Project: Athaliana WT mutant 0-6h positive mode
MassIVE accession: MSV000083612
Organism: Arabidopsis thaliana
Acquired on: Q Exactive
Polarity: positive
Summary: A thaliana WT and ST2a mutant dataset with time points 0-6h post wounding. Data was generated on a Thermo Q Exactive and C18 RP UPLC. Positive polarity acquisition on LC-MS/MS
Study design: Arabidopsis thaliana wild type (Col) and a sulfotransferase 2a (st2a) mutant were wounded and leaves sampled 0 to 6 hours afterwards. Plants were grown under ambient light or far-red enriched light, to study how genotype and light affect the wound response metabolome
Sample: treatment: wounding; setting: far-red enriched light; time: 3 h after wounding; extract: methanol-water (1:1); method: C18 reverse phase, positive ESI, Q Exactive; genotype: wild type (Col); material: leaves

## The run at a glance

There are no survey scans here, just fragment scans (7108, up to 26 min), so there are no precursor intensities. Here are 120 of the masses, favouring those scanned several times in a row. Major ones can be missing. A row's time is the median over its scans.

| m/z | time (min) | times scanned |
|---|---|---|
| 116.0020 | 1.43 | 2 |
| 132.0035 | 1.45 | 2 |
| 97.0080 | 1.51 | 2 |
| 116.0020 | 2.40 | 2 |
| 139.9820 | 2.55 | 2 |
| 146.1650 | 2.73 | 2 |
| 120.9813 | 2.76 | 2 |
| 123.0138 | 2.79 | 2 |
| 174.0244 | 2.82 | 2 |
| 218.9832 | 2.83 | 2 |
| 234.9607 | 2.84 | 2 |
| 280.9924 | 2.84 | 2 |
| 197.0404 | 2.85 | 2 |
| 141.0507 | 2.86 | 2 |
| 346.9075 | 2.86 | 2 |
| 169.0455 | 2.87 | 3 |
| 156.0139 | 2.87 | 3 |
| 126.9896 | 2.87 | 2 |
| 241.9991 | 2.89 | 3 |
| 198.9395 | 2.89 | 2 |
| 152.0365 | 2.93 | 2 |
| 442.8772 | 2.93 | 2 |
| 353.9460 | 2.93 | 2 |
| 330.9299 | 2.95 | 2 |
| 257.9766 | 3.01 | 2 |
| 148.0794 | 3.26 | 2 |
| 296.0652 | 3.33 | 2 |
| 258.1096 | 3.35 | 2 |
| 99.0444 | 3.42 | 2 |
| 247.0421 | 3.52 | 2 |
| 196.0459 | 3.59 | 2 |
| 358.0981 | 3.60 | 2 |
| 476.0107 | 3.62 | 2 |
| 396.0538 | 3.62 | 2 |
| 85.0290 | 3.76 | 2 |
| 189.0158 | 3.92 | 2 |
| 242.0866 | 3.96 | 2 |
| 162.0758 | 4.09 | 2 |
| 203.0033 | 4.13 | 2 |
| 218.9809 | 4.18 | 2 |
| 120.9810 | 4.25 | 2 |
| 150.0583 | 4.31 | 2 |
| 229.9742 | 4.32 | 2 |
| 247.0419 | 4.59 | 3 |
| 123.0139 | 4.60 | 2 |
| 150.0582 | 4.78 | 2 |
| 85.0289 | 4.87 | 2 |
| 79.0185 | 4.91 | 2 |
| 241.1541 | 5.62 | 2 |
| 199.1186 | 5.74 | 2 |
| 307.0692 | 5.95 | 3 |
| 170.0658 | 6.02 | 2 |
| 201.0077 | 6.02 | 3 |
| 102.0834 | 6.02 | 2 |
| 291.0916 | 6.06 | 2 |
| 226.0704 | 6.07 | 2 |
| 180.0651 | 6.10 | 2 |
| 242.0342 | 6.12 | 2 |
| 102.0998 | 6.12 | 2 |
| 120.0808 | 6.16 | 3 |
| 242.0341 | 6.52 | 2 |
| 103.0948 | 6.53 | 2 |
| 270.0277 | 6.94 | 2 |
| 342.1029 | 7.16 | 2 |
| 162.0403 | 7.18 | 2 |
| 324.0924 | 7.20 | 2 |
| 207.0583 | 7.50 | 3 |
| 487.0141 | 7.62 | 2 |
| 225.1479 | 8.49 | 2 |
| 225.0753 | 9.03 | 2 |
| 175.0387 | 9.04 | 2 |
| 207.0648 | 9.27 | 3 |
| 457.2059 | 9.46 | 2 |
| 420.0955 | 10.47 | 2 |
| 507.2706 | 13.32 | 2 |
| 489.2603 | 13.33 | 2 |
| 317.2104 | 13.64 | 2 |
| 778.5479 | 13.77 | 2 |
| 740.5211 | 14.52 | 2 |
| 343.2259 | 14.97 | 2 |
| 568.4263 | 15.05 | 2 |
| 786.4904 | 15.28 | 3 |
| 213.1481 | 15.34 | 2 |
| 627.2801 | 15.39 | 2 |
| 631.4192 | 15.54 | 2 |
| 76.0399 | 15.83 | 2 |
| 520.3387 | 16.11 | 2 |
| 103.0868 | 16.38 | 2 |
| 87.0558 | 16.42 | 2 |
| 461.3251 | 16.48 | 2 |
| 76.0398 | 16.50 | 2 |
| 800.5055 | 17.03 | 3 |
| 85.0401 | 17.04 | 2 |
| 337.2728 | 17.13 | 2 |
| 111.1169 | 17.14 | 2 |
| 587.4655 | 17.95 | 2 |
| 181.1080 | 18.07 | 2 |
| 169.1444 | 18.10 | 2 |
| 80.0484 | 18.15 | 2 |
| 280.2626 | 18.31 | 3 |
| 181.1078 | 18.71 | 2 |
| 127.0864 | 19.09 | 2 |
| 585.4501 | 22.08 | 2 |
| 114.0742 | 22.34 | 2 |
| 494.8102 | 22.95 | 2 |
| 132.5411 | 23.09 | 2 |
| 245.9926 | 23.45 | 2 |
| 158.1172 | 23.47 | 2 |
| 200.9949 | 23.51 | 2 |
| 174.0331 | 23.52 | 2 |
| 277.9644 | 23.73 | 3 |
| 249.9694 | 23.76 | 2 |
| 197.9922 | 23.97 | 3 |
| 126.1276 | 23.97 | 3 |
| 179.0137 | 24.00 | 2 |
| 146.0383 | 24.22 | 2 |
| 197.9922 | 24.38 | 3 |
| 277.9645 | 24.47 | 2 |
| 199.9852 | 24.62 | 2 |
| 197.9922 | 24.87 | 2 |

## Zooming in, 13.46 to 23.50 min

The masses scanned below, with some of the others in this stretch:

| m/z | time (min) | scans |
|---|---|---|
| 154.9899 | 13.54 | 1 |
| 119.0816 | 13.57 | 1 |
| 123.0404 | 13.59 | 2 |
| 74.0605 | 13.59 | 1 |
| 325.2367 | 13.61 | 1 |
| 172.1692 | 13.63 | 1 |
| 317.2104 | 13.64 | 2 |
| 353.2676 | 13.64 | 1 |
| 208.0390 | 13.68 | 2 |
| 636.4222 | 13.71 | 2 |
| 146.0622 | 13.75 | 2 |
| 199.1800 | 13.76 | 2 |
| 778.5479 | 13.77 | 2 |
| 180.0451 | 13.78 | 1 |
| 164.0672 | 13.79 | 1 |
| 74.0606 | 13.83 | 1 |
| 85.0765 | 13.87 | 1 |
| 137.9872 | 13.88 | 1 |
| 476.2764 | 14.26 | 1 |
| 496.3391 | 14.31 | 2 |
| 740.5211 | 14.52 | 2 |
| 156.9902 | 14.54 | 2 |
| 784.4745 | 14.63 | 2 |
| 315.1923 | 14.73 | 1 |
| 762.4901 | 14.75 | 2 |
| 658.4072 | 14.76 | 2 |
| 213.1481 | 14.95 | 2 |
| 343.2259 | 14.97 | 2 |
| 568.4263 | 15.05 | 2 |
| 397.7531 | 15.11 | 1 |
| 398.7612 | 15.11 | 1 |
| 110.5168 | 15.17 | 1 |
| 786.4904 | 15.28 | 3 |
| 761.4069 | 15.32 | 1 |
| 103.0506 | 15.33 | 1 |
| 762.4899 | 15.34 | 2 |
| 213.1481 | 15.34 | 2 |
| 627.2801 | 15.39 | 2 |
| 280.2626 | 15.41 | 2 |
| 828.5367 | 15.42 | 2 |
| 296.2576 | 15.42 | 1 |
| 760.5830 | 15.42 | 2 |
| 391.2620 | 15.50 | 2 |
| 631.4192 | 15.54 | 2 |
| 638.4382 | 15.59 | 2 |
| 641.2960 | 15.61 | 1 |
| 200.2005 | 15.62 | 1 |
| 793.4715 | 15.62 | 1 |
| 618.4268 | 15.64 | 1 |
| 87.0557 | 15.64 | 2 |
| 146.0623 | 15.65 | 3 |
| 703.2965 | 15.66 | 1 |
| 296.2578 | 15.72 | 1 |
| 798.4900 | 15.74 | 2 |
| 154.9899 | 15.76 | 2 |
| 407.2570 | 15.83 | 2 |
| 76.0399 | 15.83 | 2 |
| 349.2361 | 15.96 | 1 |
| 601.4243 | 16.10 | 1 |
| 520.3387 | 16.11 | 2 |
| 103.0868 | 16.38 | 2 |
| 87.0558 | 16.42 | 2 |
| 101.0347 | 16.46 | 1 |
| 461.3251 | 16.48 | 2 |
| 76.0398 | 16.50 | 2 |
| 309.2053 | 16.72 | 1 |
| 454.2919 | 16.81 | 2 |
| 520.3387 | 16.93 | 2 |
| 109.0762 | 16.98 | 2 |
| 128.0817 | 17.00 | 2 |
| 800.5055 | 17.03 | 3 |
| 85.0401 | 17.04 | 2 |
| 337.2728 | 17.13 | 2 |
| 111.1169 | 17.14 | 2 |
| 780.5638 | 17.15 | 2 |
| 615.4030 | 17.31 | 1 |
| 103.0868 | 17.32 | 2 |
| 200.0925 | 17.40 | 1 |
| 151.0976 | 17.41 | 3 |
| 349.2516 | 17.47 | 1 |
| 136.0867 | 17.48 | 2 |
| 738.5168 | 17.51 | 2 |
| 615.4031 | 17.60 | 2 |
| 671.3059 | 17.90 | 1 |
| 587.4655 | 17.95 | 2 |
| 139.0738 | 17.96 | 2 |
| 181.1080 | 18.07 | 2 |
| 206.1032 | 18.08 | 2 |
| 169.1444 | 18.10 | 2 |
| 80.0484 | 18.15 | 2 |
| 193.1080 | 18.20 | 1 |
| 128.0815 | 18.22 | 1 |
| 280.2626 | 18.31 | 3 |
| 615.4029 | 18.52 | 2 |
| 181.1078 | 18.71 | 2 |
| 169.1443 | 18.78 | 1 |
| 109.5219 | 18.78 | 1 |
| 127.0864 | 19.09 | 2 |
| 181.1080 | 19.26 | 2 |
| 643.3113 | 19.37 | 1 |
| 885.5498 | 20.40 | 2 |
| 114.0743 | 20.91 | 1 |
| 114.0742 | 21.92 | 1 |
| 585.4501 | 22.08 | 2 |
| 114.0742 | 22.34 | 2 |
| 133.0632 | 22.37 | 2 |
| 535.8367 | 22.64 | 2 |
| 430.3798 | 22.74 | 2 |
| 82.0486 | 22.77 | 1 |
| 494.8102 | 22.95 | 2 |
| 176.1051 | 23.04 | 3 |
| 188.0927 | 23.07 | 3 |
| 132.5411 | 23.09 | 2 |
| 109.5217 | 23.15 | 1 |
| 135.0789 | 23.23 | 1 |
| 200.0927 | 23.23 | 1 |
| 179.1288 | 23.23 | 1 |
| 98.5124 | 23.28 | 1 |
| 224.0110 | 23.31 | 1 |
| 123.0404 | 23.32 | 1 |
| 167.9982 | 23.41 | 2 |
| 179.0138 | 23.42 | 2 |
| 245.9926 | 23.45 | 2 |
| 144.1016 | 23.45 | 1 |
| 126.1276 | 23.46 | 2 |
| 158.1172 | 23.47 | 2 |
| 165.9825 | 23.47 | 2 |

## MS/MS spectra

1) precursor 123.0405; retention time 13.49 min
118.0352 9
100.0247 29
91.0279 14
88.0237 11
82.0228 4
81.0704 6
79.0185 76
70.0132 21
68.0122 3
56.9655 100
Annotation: No confident formula. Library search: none.

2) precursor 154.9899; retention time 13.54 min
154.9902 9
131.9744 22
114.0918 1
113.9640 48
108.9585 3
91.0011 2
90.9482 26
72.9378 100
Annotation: Reads as inorganic or metal-containing ion. Estimated probability 0.80.

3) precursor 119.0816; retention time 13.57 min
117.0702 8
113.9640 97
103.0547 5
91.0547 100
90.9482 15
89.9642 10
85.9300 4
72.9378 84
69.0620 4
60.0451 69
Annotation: Best ion formula, uncertain: C4H11N2O2+. Some main peaks are unassigned, so the spectrum may be mixed.

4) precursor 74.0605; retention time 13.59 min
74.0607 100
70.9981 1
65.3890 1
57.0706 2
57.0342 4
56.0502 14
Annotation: Best ion formula, uncertain: C3H8NO+. Estimated probability 0.89.
Peaks:
- m/z 74.0607 C3H8NO+ precursor
- m/z 57.0342 C3H5O+ (NH3 lost)
- m/z 56.0502 C3H6N+ (H2O lost)
Chance of each structure for C3H7NO [M+H]+:
- 2-aminoprop-2-en-1-ol, C=C(N)CO: 0.15
- N-Methylacetamide, CNC(C)=O: 0.11
- Propanamide, CCC(N)=O: 0.09
- 3-aminoprop-2-en-1-ol, NC=CCO: 0.08
- Aminoacetone, CC(=O)CN: 0.07
- something else: 0.50

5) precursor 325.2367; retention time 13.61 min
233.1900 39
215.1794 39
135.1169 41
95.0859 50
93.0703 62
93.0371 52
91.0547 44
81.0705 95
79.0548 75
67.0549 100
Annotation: Likely the lipid MG 16:3 (C19H32O4, [M+H]+). Estimated probability 0.85.
Peaks:
- m/z 233.1900 C16H25O+ (C3H8O3 lost)
- m/z 215.1794 C16H23+
- m/z 135.1169 C10H15+
- m/z 95.0859 C7H11+
- m/z 93.0703 C7H9+
- m/z 91.0547 C7H7+
- m/z 81.0705 C6H9+
- m/z 79.0548 C6H7+
- m/z 67.0549 C5H7+

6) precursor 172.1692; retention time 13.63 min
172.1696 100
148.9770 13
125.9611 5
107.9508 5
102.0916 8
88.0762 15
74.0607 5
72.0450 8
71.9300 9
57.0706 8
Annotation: C10H22NO+; most likely C10H21NO as [M+H]+. No structure assigned.

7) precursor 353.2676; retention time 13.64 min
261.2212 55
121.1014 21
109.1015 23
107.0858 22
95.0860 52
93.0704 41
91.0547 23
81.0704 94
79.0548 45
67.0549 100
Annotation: Tentatively the lipid MG 18:3 (C21H36O4, [M+H]+). Estimated probability 0.57.
Peaks:
- m/z 261.2212 C18H29O+ (C3H8O3 lost)
- m/z 121.1014 C9H13+
- m/z 109.1015 C8H13+
- m/z 107.0858 C8H11+
- m/z 95.0860 C7H11+
- m/z 93.0704 C7H9+
- m/z 91.0547 C7H7+
- m/z 81.0704 C6H9+
- m/z 79.0548 C6H7+
- m/z 67.0549 C5H7+

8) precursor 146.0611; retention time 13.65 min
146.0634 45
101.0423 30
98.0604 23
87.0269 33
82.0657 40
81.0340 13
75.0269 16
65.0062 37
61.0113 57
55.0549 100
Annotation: Low-mass fragments fit 82.0657 C5H8N+. No confident formula. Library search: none.

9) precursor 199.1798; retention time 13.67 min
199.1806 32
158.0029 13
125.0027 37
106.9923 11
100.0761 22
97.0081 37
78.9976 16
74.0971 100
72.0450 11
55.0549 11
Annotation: C11H23N2O+; most likely C11H22N2O as [M+H]+. No structure assigned. Estimated probability 0.77.
Peaks:
- m/z 199.1806 C11H23N2O+ precursor
- m/z 100.0761 C5H10NO+ (C6H13N lost)
- m/z 74.0971 C4H12N+
- m/z 72.0450 C3H6NO+
- m/z 55.0549 C4H7+
Chance of each structure for C11H22N2O [M+H]+:
- 3-cyclohexyl-1,1-diethylurea, CCN(CC)C(=O)NC1CCCCC1: 0.52
- something else: 0.48

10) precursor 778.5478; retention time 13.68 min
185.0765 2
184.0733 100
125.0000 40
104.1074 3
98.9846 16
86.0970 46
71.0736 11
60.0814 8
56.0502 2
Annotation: Low-mass fragments fit 86.0970 C5H12N+, 60.0814 C3H10N+. No confident formula. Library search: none.

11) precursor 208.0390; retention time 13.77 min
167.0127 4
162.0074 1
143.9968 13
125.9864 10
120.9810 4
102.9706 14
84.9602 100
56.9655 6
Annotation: Reads as inorganic or metal-containing ion. Estimated probability 0.80.

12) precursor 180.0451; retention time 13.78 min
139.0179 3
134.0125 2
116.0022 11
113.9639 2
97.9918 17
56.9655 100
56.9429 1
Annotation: Likely calcium adduct ion: CaC6H10N3O+. Estimated probability 0.90.

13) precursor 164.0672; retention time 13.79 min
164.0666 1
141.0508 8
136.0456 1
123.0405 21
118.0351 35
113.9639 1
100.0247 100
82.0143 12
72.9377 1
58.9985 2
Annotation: Likely magnesium adduct ion: MgC6H10N3O+. Estimated probability 0.56.

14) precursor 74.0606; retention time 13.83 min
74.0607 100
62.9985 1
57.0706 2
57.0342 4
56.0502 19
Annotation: Best ion formula, uncertain: C3H8NO+. Estimated probability 0.89.
Peaks:
- m/z 74.0607 C3H8NO+ precursor
- m/z 57.0342 C3H5O+ (NH3 lost)
- m/z 56.0502 C3H6N+ (H2O lost)
Chance of each structure for C3H7NO [M+H]+:
- 2-aminoprop-2-en-1-ol, C=C(N)CO: 0.15
- N-Methylacetamide, CNC(C)=O: 0.11
- Propanamide, CCC(N)=O: 0.09
- 3-aminoprop-2-en-1-ol, NC=CCO: 0.08
- Aminoacetone, CC(=O)CN: 0.07
- something else: 0.50

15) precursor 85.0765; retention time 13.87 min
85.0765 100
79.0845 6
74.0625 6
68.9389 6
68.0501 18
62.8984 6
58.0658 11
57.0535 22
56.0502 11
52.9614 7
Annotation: C4H9N2+; most likely C4H8N2 as [M+H]+. No structure assigned.

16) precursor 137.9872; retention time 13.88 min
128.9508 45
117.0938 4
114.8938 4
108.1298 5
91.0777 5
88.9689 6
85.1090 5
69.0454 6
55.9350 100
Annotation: Reads as inorganic or metal-containing ion. Estimated probability 0.80.

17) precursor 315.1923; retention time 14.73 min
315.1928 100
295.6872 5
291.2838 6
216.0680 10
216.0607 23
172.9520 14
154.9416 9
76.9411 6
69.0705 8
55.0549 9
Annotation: The ion is C18H28NaO3+. Another ion of the same compound would help confirm this.

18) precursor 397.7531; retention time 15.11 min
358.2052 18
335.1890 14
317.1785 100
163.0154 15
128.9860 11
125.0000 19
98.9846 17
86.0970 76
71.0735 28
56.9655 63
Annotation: Low-mass fragments fit 86.0970 C5H12N+. No confident formula. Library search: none.

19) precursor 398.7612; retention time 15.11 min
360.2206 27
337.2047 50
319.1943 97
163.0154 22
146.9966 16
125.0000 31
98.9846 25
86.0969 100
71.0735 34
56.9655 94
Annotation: Low-mass fragments fit 86.0969 C5H12N+. No confident formula. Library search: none.

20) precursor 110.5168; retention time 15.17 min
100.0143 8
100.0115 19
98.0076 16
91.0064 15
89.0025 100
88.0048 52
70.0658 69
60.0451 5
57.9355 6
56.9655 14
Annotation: No confident formula. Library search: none.

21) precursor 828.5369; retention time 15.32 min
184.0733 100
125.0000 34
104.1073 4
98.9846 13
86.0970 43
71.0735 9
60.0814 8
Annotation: Best ion formula, uncertain: C44H79NO11P+. Estimated probability 0.87.
Peaks:
- m/z 184.0733 C5H15NO4P+
- m/z 125.0000 C2H6O4P+
- m/z 98.9846 H4O4P+
- m/z 86.0970 C5H12N+
- m/z 60.0814 C3H10N+

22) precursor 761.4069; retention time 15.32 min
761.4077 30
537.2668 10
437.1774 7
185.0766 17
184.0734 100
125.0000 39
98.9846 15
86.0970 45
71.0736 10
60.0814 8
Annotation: Low-mass fragments fit 86.0970 C5H12N+, 60.0814 C3H10N+. No confident formula. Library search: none.

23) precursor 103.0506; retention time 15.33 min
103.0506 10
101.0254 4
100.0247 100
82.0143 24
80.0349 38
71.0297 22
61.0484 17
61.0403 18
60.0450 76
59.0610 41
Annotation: C3H7N2O2+; most likely C3H6N2O2 as [M+H]+. No structure assigned. Some main peaks are unassigned, so the spectrum may be mixed.

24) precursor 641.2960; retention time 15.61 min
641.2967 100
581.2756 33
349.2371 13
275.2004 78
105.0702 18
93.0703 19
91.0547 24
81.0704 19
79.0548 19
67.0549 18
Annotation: C36H41N4O7+; most likely C36H40N4O7 as [M+H]+. No structure assigned. A better scan would help confirm this. Estimated probability 0.85.
Peaks:
- m/z 641.2967 C36H41N4O7+ precursor
- m/z 581.2756 C34H37N4O5+ (C2H4O2 lost)
- m/z 105.0702 C8H9+
- m/z 93.0703 C7H9+
- m/z 91.0547 C7H7+
- m/z 81.0704 C6H9+
- m/z 79.0548 C6H7+
- m/z 67.0549 C5H7+

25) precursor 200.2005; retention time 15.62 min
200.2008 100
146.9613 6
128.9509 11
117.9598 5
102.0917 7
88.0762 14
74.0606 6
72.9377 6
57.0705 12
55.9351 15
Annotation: The ion is C12H26NO+.

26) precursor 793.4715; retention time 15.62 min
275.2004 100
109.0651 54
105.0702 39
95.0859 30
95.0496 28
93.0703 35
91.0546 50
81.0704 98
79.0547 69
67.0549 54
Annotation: Low-mass fragments fit 109.0651 C7H9O+, 105.0702 C8H9+, 95.0859 C7H11+, 95.0496 C6H7O+, 93.0703 C7H9+, 91.0546 C7H7+, 81.0704 C6H9+, 79.0547 C6H7+, 67.0549 C5H7+. Possible markers: 91.0546 (benzyl or tropylium). No confident formula. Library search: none.

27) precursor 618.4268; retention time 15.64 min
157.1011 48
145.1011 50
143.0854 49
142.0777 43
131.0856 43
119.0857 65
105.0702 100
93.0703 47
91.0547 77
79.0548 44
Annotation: Low-mass fragments fit 157.1011 C12H13+, 145.1011 C11H13+, 143.0854 C11H11+, 131.0856 C10H11+, 119.0857 C9H11+, 105.0702 C8H9+, 93.0703 C7H9+, 91.0547 C7H7+, 79.0548 C6H7+. Possible markers: 91.0547 (benzyl or tropylium). Formula candidates: C36H61NO5P+, score 0.28. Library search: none.

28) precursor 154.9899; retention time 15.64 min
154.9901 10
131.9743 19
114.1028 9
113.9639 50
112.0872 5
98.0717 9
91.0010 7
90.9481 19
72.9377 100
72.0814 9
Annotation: Likely iron adduct ion: FeC4H7N2O+. Estimated probability 0.93.

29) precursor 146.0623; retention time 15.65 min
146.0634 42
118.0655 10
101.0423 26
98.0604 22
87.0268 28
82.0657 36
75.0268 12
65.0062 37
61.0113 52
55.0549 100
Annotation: [M+H]+ of C6H11NOS; best candidate, uncertain: 5-methylsulfinylpentyl nitrile, C[S+]([O-])CCCCC#N. Estimated probability 0.66.
Peaks:
- m/z 146.0634 C6H12NOS+ precursor
- m/z 101.0423 C5H9S+ (CH3NO lost)
- m/z 98.0604 C5H8NO+ (CH4S lost)
- m/z 87.0268 C4H7S+ (C2H5NO lost)
- m/z 82.0657 C5H8N+ (CH4OS lost)
- m/z 75.0268 C3H7S+ (C3H5NO lost)
- m/z 65.0062 CH5OS+ (C5H7N lost)
- m/z 61.0113 C2H5S+ (C4H7NO lost)
- m/z 55.0549 C4H7+ (C2H5NOS lost)
Chance of each structure for C6H11NOS [M+H]+:
- 5-methylsulfinylpentyl nitrile, C[S+]([O-])CCCCC#N: 0.66
- something else: 0.34

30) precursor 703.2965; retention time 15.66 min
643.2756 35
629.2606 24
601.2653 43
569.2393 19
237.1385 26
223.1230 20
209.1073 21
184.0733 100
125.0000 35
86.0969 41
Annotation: Low-mass fragments fit 86.0969 C5H12N+. No confident formula. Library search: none.

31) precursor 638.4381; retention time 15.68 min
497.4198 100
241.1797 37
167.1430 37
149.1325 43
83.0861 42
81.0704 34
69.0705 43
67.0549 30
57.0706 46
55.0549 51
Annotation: Tentatively the lipid PE 27:0;O (C32H64NO9P, [M+H]+). Estimated probability 0.92.
Peaks:
- m/z 497.4198 C30H57O5+
- m/z 241.1797 C14H25O3+
- m/z 167.1430 C11H19O+
- m/z 149.1325 C11H17+
- m/z 83.0861 C6H11+
- m/z 81.0704 C6H9+
- m/z 69.0705 C5H9+
- m/z 67.0549 C5H7+
- m/z 57.0706 C4H9+
- m/z 55.0549 C4H7+

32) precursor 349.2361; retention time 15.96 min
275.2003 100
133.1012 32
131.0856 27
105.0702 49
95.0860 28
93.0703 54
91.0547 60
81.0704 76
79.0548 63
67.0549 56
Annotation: The ion is C21H33O4+. Estimated probability 1.00.
Peaks:
- m/z 133.1012 C10H13+
- m/z 131.0856 C10H11+
- m/z 105.0702 C8H9+
- m/z 95.0860 C7H11+
- m/z 93.0703 C7H9+
- m/z 91.0547 C7H7+
- m/z 81.0704 C6H9+
- m/z 79.0548 C6H7+
- m/z 67.0549 C5H7+
Chance of each structure for C21H34O5 [M+H-H2O]+:
- CCC=CCC1C(=O)C=CC1CCCCCCCC(=O)OCC(O)CO: 0.21
- something else: 0.79

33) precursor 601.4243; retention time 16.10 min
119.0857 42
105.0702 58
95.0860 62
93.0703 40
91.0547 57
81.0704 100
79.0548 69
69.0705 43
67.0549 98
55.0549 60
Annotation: The ion is C40H57O4+. A better scan would help confirm this. Estimated probability 0.91.
Peaks:
- m/z 119.0857 C9H11+
- m/z 105.0702 C8H9+
- m/z 95.0860 C7H11+
- m/z 93.0703 C7H9+
- m/z 91.0547 C7H7+
- m/z 81.0704 C6H9+
- m/z 79.0548 C6H7+
- m/z 69.0705 C5H9+
- m/z 67.0549 C5H7+
- m/z 55.0549 C4H7+

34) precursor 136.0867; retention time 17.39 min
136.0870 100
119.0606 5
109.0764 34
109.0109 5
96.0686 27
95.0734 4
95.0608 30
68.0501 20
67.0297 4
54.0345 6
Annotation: The ion is C7H10N3+. Estimated probability 1.00.
Peaks:
- m/z 136.0870 C7H10N3+ precursor
- m/z 119.0606 C7H7N2+ (NH3 lost)
- m/z 109.0764 C6H9N2+ (HCN lost)
- m/z 95.0608 C5H7N2+ (C2H3N lost)
- m/z 68.0501 C4H6N+ (C3H4N2 lost)
- m/z 67.0297 C3H3N2+ (C4H7N lost)
- m/z 54.0345 C3H4N+ (C4H6N2 lost)

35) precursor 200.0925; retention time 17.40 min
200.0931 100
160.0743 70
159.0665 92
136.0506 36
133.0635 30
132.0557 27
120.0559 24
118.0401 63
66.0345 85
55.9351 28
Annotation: The ion is C10H10N5+. Estimated probability 0.98.
Peaks:
- m/z 200.0931 C10H10N5+ precursor
- m/z 160.0743 C8H8N4+•
- m/z 159.0665 C8H7N4+ (C2H3N lost)
- m/z 133.0635 C7H7N3+•
- m/z 132.0557 C7H6N3+ (C3H4N2 lost)
- m/z 120.0559 C6H6N3+ (C4H4N2 lost)
- m/z 118.0401 C6H4N3+ (C4H6N2 lost)
- m/z 66.0345 C4H4N+

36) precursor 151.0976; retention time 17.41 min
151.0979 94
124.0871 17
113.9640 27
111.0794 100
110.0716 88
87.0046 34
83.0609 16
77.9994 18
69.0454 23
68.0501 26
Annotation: The ion is C7H11N4+. Estimated probability 0.94.
Peaks:
- m/z 151.0979 C7H11N4+ precursor
- m/z 124.0871 C6H10N3+ (HCN lost)
- m/z 110.0716 C5H8N3+ (C2H3N lost)
- m/z 83.0609 C4H7N2+ (C3H4N2 lost)
- m/z 69.0454 C3H5N2+ (C4H6N2 lost)
- m/z 68.0501 C4H6N+ (C3H5N3 lost)

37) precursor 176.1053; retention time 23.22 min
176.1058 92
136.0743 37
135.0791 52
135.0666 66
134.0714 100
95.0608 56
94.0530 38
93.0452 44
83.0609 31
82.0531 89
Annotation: Low-mass fragments fit 134.0714 C7H8N3+, 83.0609 C4H7N2+. No confident formula. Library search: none.

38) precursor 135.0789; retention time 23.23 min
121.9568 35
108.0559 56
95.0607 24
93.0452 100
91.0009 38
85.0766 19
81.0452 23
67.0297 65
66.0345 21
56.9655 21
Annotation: Low-mass fragments fit 108.0559 C5H6N3+, 95.0607 C5H7N2+, 93.0452 C5H5N2+, 85.0766 C4H9N2+, 81.0452 C4H5N2+, 67.0297 C3H3N2+, 66.0345 C4H4N+. No confident formula. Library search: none.

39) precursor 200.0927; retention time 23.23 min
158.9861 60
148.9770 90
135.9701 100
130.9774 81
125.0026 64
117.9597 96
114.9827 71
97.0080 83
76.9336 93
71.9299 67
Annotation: The ion is C10H10N5+. A better scan would help confirm this. Some main peaks are unassigned, so the spectrum may be mixed.

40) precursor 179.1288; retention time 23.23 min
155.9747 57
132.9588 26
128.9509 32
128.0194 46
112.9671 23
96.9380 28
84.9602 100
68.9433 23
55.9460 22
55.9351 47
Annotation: The ion is C9H15N4+. A better scan would help confirm this. Some main peaks are unassigned, so the spectrum may be mixed.

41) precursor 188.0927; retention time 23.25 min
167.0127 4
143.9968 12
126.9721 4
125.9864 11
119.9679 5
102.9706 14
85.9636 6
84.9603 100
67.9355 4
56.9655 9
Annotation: The ion is C9H10N5+. A better scan would help confirm this. Some main peaks are unassigned, so the spectrum may be mixed.

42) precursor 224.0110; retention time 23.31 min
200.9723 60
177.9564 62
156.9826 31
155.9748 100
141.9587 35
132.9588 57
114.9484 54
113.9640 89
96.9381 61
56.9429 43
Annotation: Reads as inorganic or metal-containing ion. Estimated probability 0.80.

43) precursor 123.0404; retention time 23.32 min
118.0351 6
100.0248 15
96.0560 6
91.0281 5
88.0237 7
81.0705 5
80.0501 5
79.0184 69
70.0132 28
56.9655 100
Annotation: Likely magnesium adduct ion: MgC4H7N2O+. A better scan would help confirm this. Estimated probability 0.73.

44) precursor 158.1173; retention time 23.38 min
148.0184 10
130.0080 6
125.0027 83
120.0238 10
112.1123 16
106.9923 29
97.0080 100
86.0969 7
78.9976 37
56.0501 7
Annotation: Best ion formula, uncertain: C8H16NO2+. Some main peaks are unassigned, so the spectrum may be mixed.

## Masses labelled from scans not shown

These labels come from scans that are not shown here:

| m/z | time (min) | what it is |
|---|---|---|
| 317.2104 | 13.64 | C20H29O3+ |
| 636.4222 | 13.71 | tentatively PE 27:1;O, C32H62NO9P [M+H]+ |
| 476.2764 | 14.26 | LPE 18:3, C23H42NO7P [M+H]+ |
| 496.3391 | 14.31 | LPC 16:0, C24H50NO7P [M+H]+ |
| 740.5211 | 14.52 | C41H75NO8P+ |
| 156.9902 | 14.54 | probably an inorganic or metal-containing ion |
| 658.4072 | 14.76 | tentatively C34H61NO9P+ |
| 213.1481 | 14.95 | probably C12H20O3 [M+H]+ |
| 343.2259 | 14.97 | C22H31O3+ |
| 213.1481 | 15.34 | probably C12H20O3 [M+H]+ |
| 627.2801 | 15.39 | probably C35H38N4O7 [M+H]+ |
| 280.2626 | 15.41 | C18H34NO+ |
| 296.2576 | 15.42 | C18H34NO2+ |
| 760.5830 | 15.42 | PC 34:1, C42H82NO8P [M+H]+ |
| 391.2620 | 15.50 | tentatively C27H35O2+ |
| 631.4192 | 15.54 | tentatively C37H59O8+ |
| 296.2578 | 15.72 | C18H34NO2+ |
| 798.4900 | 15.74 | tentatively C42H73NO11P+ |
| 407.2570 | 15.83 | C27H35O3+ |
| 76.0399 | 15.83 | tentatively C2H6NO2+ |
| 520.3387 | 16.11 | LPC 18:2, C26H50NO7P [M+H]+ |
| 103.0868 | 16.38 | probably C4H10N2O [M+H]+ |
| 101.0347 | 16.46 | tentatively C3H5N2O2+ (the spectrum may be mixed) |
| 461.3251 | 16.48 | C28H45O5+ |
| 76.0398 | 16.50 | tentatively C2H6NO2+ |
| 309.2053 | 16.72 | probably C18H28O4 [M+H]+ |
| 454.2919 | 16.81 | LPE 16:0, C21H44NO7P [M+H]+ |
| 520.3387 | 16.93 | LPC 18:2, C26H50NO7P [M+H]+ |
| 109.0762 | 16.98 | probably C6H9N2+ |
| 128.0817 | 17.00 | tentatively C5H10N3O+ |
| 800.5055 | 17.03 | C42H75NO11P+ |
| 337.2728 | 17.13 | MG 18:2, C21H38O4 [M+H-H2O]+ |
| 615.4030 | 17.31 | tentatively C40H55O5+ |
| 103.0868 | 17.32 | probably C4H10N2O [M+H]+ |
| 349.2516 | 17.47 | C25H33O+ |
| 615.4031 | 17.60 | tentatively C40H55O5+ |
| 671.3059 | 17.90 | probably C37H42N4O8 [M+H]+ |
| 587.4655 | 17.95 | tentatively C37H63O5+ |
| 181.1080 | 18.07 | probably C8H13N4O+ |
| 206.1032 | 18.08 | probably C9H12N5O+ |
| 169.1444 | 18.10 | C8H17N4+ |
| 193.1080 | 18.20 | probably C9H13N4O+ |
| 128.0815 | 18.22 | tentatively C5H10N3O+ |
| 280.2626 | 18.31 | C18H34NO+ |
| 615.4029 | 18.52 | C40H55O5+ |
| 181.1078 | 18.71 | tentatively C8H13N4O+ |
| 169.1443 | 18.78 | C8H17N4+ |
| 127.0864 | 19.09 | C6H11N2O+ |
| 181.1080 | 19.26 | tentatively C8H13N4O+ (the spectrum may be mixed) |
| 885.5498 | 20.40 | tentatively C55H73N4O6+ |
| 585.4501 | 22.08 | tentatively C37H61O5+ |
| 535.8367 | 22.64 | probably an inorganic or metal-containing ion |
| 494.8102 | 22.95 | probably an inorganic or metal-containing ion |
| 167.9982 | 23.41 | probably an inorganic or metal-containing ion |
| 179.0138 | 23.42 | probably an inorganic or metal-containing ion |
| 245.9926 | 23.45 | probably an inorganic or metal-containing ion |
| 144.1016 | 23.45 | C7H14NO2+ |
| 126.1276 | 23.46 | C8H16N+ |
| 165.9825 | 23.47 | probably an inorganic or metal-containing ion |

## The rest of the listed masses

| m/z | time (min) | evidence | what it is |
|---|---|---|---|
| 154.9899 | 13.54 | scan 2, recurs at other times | probably an inorganic or metal-containing ion (perhaps background, or a peak's tail) |
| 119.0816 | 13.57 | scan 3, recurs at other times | tentatively C4H11N2O2+ (the spectrum may be mixed) (perhaps background, or a peak's tail) |
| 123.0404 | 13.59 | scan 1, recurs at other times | unknown (perhaps background, or a peak's tail) |
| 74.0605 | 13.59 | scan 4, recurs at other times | tentatively C3H8NO+ (perhaps background, or a peak's tail) |
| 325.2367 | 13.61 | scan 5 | likely MG 16:3, C19H32O4 [M+H]+ |
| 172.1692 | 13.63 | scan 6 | probably C10H21NO [M+H]+ |
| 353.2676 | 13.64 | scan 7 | tentatively MG 18:3, C21H36O4 [M+H]+ |
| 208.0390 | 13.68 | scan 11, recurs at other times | probably an inorganic or metal-containing ion (perhaps background, or a peak's tail) |
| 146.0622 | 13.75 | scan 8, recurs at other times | unknown (perhaps background, or a peak's tail) |
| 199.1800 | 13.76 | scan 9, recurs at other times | probably C11H22N2O [M+H]+ (perhaps background, or a peak's tail) |
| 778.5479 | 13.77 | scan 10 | unknown |
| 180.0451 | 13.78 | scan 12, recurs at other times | probably a calcium adduct ion (perhaps background, or a peak's tail) |
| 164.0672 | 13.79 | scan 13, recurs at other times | probably a magnesium adduct ion (perhaps background, or a peak's tail) |
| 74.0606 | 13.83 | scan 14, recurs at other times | tentatively C3H8NO+ (perhaps background, or a peak's tail) |
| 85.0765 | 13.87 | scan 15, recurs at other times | probably C4H8N2 [M+H]+ (perhaps background, or a peak's tail) |
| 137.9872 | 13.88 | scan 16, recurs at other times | probably an inorganic or metal-containing ion (perhaps background, or a peak's tail) |
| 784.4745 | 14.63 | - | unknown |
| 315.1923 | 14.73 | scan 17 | probably C18H28NaO3+ |
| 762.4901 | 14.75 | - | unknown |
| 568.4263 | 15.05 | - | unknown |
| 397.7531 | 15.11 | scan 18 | unknown |
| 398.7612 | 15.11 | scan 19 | unknown |
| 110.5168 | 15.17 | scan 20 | unknown |
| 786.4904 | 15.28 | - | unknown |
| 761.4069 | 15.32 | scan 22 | unknown |
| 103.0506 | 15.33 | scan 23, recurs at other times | probably C3H6N2O2 [M+H]+ (the spectrum may be mixed) (perhaps background, or a peak's tail) |
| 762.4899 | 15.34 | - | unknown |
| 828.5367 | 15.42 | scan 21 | tentatively C44H79NO11P+ |
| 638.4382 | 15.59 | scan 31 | tentatively PE 27:0;O, C32H64NO9P [M+H]+ |
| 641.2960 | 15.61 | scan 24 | probably C36H40N4O7 [M+H]+ |
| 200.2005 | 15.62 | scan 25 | probably C12H26NO+ |
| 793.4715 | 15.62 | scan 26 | unknown |
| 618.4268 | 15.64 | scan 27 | unknown |
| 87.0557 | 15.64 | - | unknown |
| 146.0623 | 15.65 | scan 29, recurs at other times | tentatively 5-methylsulfinylpentyl nitrile, C6H11NOS [M+H]+ (perhaps background, or a peak's tail) |
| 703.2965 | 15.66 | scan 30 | unknown |
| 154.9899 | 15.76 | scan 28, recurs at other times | probably an iron adduct ion (perhaps background, or a peak's tail) |
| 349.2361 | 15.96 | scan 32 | C21H33O4+ |
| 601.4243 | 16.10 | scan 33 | probably C40H57O4+ |
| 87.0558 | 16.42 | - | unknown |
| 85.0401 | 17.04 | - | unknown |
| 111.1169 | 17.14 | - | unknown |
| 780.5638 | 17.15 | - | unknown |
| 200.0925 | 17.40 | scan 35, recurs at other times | C10H10N5+ (perhaps background, or a peak's tail) |
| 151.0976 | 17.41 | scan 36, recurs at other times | C7H11N4+ (perhaps background, or a peak's tail) |
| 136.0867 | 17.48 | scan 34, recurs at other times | C7H10N3+ (perhaps background, or a peak's tail) |
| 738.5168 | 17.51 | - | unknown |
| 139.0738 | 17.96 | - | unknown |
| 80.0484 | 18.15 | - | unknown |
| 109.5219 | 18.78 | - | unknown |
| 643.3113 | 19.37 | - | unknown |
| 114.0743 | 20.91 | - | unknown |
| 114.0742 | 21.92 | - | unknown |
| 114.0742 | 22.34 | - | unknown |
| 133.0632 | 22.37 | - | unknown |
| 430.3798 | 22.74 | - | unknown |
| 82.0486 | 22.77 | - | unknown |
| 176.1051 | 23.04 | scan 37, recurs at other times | unknown (perhaps background, or a peak's tail) |
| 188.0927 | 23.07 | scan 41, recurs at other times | probably C9H10N5+ (the spectrum may be mixed) (perhaps background, or a peak's tail) |
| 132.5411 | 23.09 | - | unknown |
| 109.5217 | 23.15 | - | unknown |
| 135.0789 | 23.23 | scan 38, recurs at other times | unknown (perhaps background, or a peak's tail) |
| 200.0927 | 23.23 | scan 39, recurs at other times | probably C10H10N5+ (the spectrum may be mixed) (perhaps background, or a peak's tail) |
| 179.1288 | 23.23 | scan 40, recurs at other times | probably C9H15N4+ (the spectrum may be mixed) (perhaps background, or a peak's tail) |
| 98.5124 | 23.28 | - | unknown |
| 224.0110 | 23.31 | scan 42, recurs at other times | probably an inorganic or metal-containing ion (perhaps background, or a peak's tail) |
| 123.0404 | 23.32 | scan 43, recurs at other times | probably a magnesium adduct ion (perhaps background, or a peak's tail) |
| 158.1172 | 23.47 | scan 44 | tentatively C8H16NO2+ (the spectrum may be mixed) |